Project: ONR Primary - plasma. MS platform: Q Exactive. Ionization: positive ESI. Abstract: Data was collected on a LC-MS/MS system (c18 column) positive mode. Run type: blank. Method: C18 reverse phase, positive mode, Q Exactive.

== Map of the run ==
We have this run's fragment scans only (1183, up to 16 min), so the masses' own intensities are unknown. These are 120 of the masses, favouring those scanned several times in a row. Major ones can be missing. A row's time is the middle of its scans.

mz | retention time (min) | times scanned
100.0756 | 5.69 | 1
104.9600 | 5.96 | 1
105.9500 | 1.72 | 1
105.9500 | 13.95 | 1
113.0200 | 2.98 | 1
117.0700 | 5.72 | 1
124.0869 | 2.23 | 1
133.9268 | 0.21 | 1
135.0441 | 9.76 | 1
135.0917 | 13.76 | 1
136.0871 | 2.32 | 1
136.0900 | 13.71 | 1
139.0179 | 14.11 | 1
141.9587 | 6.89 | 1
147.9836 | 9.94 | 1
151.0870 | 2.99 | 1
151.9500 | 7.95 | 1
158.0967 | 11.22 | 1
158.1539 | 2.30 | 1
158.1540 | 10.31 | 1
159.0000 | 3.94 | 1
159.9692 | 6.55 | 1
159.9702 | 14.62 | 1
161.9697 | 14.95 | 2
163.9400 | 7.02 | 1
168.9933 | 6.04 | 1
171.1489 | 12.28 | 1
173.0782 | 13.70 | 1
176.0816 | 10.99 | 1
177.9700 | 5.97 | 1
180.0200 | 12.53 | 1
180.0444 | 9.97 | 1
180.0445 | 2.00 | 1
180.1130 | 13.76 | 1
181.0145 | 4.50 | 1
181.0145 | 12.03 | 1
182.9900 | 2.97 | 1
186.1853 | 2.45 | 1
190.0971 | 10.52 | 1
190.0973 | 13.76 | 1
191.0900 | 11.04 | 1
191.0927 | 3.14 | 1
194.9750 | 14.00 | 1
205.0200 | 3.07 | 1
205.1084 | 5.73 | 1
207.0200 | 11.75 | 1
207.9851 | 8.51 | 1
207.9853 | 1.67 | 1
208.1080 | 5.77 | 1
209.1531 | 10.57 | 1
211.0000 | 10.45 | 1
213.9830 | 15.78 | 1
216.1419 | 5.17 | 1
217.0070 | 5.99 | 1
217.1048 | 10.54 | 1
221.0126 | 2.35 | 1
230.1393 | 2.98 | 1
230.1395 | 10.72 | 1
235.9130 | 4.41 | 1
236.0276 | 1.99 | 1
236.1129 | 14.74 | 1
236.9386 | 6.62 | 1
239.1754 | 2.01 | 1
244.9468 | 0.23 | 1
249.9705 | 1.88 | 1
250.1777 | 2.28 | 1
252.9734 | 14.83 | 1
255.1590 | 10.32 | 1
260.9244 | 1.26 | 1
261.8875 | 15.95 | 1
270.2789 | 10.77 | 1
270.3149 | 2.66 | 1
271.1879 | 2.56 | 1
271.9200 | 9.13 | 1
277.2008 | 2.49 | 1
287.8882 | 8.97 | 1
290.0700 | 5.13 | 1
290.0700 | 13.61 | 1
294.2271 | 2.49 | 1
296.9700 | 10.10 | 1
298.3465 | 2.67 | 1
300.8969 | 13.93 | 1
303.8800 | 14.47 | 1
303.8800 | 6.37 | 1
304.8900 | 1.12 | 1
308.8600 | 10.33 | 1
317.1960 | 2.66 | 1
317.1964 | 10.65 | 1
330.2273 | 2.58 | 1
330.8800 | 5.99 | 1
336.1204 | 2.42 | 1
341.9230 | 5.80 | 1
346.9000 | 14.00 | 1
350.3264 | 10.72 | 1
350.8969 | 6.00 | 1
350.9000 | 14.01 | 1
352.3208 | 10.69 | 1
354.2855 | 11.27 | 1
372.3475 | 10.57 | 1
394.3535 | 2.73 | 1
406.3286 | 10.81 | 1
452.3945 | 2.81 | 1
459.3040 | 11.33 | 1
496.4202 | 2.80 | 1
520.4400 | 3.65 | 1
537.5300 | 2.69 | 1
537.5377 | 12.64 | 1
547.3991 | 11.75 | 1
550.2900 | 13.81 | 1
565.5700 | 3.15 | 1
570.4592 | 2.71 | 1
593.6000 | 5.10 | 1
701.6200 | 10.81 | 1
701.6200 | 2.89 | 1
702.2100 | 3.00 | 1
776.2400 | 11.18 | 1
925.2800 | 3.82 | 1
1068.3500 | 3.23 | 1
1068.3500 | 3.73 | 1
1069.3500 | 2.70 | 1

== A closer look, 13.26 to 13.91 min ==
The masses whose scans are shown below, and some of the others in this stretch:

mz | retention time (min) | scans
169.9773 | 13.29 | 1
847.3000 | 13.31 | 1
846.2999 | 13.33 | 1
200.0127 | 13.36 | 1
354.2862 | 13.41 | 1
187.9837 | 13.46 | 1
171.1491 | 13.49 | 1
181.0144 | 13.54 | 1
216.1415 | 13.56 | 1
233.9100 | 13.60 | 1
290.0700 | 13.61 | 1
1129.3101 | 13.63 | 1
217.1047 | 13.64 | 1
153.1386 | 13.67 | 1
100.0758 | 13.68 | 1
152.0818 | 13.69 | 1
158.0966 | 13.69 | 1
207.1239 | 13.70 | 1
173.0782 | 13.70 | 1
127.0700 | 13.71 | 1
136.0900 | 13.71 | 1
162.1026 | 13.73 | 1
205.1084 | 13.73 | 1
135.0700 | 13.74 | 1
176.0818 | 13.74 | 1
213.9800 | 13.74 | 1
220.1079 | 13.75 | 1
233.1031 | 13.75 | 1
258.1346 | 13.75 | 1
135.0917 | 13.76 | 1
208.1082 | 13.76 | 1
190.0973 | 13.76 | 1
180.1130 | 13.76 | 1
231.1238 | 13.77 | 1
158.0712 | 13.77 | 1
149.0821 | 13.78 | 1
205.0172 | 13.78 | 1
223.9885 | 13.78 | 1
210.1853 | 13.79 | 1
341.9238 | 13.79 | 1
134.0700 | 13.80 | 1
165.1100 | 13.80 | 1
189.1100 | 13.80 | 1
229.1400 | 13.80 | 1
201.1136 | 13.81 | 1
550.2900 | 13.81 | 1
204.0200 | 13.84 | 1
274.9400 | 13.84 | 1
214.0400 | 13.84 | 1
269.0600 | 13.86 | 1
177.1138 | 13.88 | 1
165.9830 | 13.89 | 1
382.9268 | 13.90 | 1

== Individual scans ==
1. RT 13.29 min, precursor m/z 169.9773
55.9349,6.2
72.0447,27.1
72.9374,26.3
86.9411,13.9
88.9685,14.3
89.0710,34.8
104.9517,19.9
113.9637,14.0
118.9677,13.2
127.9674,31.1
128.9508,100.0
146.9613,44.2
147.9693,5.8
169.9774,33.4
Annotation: Likely inorganic or metal-containing ion.

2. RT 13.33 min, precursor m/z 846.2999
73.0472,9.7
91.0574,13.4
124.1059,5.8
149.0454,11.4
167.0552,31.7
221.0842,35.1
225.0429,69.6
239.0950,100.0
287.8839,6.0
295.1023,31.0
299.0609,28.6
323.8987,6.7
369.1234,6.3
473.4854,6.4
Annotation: Likely siloxane background ion.

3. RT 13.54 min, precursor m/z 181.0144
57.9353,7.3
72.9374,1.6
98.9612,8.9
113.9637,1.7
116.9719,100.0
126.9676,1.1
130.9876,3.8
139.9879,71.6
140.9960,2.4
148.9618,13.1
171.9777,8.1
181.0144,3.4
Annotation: Likely inorganic or metal-containing ion.

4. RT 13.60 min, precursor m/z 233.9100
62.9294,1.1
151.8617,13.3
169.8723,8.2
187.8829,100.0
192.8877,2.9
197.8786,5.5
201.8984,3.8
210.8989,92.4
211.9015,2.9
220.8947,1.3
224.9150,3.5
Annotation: Likely inorganic or metal-containing ion.

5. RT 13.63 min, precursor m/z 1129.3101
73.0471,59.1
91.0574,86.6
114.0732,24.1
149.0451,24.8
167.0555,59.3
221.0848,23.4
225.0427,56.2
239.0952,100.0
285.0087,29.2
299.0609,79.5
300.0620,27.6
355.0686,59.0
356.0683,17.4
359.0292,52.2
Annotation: Likely siloxane background ion.

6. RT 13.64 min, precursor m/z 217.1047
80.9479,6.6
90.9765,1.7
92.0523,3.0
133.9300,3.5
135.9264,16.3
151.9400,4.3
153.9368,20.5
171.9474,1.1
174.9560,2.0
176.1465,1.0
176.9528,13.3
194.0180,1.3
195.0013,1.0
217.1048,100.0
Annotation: Likely inorganic or metal-containing ion.

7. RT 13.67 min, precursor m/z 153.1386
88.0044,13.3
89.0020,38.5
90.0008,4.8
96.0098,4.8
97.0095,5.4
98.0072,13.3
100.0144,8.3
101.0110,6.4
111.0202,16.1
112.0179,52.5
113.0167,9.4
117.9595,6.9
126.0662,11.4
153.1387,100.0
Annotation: Ion formula probably C9H17N2+. Another ion of the same compound would help confirm this. Much of the strong signal is not assigned to this ion.

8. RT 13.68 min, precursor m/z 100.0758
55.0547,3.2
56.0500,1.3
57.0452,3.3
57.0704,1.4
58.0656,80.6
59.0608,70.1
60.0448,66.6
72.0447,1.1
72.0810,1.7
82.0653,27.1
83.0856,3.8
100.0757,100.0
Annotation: C5H10NO+; most likely C5H9NO as [M+H]+. No structure assigned.
Assigned peaks:
- 58.0656 C3H8N+
- 60.0448 C2H6NO+
- 82.0653 C5H8N+
- 100.0757 C5H10NO+ precursor

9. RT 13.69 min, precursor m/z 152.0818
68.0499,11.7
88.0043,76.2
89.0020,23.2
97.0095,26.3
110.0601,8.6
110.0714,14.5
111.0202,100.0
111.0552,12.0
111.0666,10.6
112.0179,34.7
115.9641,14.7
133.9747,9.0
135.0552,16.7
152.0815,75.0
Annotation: Ion formula probably C7H10N3O+. This spectrum alone may not be enough to confirm it.

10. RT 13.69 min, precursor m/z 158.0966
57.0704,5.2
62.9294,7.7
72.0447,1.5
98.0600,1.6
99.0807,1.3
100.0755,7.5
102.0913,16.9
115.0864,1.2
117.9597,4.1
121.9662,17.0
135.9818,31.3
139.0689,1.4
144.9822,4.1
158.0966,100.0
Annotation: Ion formula probably C11H12N+. This spectrum alone may not be enough to confirm it.

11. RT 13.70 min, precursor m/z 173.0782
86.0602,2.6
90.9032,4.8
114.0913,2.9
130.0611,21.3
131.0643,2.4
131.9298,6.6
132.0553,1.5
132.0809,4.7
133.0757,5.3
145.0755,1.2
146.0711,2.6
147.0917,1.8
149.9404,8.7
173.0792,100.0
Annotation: Unknown.

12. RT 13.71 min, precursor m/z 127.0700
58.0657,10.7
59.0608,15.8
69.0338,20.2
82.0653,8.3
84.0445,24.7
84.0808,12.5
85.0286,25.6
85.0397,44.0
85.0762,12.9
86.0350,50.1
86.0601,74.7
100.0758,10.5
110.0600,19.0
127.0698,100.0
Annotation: Unassigned.

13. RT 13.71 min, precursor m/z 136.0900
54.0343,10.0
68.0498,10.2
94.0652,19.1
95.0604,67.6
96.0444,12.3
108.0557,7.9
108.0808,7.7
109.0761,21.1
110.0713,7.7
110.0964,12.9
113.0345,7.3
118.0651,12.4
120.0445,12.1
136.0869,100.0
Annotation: Unassigned.

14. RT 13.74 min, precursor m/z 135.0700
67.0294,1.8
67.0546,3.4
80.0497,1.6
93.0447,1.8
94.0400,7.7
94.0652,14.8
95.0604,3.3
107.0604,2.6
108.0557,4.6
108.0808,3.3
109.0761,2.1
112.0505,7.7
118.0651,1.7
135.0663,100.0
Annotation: Unknown.

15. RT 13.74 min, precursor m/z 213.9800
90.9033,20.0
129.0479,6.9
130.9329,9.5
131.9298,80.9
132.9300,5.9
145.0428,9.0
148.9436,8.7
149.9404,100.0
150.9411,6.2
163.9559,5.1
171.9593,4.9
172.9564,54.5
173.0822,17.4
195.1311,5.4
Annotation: Likely inorganic or metal-containing ion.

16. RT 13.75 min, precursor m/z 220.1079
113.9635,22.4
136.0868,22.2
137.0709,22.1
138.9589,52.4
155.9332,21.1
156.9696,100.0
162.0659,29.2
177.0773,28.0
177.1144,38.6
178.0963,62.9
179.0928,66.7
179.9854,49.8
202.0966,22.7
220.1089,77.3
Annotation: Losses from the precursor: H2O to 202.0966, C2H2O to 178.0963.

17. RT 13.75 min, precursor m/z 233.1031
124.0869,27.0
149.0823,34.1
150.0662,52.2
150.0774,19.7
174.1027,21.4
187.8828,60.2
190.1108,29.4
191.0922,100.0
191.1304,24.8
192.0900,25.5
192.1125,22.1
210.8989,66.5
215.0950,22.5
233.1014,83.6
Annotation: Losses from the precursor: C2H2O to 191.0922.

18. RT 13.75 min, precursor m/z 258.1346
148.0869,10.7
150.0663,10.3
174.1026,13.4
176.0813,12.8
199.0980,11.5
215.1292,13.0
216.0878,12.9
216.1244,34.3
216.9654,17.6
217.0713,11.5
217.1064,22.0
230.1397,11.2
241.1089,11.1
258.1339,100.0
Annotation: Ion formula probably C13H16N5O+.
Assigned peaks:
- 148.0869 C8H10N3+
- 150.0663 C7H8N3O+
- 174.1026 C10H12N3+
- 176.0813 C9H10N3O+
- 199.0980 C11H11N4+
- 215.1292 C12H15N4+
- 216.0878 C10H10N5O+
- 216.1244 C11H14N5+
- 230.1397 C12H16N5+
- 241.1089 C13H13N4O+
- 258.1339 C13H16N5O+ precursor

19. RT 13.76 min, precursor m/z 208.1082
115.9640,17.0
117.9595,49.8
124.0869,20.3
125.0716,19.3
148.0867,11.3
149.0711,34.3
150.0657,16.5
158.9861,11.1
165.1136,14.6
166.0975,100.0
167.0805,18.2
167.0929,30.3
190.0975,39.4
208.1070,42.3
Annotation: C10H14N3O2+; most likely C10H13N3O2 as [M+H]+. No structure assigned.
Assigned peaks:
- 124.0869 C6H10N3+
- 125.0716 C6H9N2O+
- 148.0867 C8H10N3+
- 149.0711 C8H9N2O+
- 150.0657 C7H8N3O+
- 166.0975 C8H12N3O+
- 167.0805 C8H11N2O2+
- 190.0975 C10H12N3O+
- 208.1070 C10H14N3O2+ precursor

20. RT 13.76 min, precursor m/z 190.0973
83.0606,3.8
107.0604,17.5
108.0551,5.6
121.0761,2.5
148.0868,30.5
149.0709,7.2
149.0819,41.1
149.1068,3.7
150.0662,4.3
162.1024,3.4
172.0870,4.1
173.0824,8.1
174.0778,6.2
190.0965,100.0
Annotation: Comes out with scan 19, and the two masses fit one molecule, C10H13N3O2, as [M+H]+ there and [M+H-H2O]+ here. So this ion is probably C10H12N3O+.
Assigned peaks:
- 83.0606 C4H7N2+
- 107.0604 C6H7N2+
- 108.0551 C5H6N3+
- 121.0761 C7H9N2+
- 148.0868 C8H10N3+
- 149.0709 C8H9N2O+
- 150.0662 C7H8N3O+
- 162.1024 C9H12N3+
- 172.0870 C10H10N3+
- 174.0778 C10H10N2O+•
- 190.0965 C10H12N3O+ precursor
Ranked candidates for C10H11N3O [M+H]+:
- Cc1cc(C)n2c(=O)cc(C)nc2n1 (in silico), p=10%
- other, p=90%

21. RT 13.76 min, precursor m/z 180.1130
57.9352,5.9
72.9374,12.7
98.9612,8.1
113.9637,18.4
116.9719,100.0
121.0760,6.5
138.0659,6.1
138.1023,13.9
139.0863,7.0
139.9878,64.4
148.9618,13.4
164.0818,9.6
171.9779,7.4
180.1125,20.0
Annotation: Ion formula probably C9H14N3O+. This scan alone may not settle the call. Much of the strong signal is not assigned to this ion.

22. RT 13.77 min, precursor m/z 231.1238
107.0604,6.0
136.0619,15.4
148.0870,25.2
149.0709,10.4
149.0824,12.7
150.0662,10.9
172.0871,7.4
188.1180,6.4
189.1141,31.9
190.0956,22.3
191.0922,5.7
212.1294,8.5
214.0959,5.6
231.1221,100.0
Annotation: Losses from the precursor: C2H2O to 189.1141, HNCO to 188.1180.

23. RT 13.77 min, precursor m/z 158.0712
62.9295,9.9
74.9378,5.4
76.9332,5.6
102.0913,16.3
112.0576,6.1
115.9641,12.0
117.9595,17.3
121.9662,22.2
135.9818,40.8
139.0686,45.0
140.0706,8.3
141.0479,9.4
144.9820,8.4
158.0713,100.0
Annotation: Ion formula C9H8N3+; adduct and structure open. Another ion of the same compound would help confirm this.

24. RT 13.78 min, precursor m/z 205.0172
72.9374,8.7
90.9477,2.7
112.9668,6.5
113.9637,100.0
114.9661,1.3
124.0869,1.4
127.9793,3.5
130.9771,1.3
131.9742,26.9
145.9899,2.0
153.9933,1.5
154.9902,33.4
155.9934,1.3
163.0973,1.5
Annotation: Reads as iron adduct ion (FeC7H9N4+).

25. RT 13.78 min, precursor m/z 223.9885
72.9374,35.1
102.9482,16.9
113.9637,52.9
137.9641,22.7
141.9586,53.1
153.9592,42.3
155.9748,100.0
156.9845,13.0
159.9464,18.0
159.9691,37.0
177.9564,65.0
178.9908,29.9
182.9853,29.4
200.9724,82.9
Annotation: Likely inorganic or metal-containing ion.

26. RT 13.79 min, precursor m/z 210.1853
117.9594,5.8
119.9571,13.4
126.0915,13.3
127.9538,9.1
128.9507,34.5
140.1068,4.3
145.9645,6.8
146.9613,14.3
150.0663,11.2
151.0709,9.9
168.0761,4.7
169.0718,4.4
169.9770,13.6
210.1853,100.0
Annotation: Ion formula probably C13H24NO+.

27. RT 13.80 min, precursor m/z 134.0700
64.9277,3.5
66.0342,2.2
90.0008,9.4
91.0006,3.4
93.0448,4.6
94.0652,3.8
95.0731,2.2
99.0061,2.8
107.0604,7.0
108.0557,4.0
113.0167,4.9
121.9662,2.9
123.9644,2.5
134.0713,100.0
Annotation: Unassigned.

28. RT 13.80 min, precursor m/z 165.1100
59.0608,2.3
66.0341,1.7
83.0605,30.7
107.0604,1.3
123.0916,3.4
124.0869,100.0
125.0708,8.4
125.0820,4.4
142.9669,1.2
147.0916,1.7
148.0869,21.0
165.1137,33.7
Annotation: Tentative formulas, best first: C6H14N4Na+ 0.13.

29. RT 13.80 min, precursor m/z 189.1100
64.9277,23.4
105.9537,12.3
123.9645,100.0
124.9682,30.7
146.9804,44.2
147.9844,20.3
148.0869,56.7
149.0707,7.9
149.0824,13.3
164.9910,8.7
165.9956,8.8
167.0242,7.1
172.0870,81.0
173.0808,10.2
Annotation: No confident match or formula.

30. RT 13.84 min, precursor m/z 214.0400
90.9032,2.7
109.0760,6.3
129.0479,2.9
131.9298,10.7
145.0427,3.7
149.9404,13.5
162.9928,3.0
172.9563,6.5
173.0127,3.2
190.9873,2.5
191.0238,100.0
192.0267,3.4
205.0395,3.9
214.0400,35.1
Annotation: Reads as iron adduct ion (FeC7H14N2O2+).

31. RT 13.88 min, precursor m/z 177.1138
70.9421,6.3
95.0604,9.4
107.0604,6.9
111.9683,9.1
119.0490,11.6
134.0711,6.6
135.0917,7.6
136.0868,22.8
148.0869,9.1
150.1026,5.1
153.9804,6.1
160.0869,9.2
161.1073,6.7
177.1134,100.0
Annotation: Ion formula probably C9H13N4+.
Assigned peaks:
- 95.0604 C5H7N2+
- 107.0604 C6H7N2+
- 134.0711 C7H8N3+
- 135.0917 C8H11N2+
- 136.0868 C7H10N3+
- 148.0869 C8H10N3+
- 150.1026 C8H12N3+
- 160.0869 C9H10N3+
- 177.1134 C9H13N4+ precursor

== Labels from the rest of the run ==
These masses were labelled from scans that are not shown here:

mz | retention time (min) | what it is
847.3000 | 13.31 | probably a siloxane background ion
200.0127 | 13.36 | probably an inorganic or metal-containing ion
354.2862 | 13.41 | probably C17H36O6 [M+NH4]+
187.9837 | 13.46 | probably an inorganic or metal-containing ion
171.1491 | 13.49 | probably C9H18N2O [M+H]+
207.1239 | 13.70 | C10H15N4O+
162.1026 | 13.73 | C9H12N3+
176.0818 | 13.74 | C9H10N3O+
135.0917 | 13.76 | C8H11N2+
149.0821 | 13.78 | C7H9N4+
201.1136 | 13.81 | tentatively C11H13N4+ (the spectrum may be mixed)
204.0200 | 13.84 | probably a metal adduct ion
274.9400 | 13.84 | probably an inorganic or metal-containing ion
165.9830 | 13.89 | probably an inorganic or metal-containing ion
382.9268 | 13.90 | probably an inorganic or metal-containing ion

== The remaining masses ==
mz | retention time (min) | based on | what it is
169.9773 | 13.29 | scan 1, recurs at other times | probably an inorganic or metal-containing ion (perhaps background, or a peak's tail)
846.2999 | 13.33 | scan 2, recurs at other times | probably a siloxane background ion (perhaps background, or a peak's tail)
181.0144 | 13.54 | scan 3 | probably an inorganic or metal-containing ion
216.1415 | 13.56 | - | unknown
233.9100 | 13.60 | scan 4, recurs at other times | probably an inorganic or metal-containing ion (perhaps background, or a peak's tail)
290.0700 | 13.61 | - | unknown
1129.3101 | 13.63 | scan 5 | probably a siloxane background ion
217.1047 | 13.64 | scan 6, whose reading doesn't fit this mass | unknown
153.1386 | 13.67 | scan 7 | tentatively C9H17N2+ (the spectrum may be mixed)
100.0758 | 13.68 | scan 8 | probably C5H9NO [M+H]+
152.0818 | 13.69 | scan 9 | tentatively C7H10N3O+
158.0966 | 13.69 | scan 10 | tentatively C11H12N+
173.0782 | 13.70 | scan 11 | unknown
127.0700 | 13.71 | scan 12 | unknown
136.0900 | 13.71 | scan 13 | unknown
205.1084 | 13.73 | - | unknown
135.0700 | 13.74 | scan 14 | unknown
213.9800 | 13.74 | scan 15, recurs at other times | probably an inorganic or metal-containing ion (perhaps background, or a peak's tail)
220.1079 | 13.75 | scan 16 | unknown
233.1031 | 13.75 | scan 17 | unknown
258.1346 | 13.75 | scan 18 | tentatively C13H16N5O+
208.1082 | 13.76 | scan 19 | probably C10H13N3O2 [M+H]+
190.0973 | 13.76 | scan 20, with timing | probably [M+H-H2O]+ of the molecule that gives 208.1082 (C10H13N3O2)
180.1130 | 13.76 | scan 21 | tentatively C9H14N3O+ (the spectrum may be mixed)
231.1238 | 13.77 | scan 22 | unknown
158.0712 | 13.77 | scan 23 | probably C9H8N3+
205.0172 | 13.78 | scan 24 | probably an iron adduct ion
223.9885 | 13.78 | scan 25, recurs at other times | probably an inorganic or metal-containing ion (perhaps background, or a peak's tail)
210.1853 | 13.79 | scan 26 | tentatively C13H24NO+
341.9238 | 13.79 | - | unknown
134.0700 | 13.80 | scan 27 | unknown
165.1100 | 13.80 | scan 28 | unknown
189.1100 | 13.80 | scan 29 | unknown
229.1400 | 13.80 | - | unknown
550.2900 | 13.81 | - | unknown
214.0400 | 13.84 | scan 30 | probably an iron adduct ion
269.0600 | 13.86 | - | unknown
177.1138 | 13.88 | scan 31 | tentatively C9H13N4+

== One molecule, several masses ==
- At 13.76 min, 2 masses probably come from one molecule, C10H13N3O2: 208.1082 [M+H]+ and 190.0973 [M+H-H2O]+.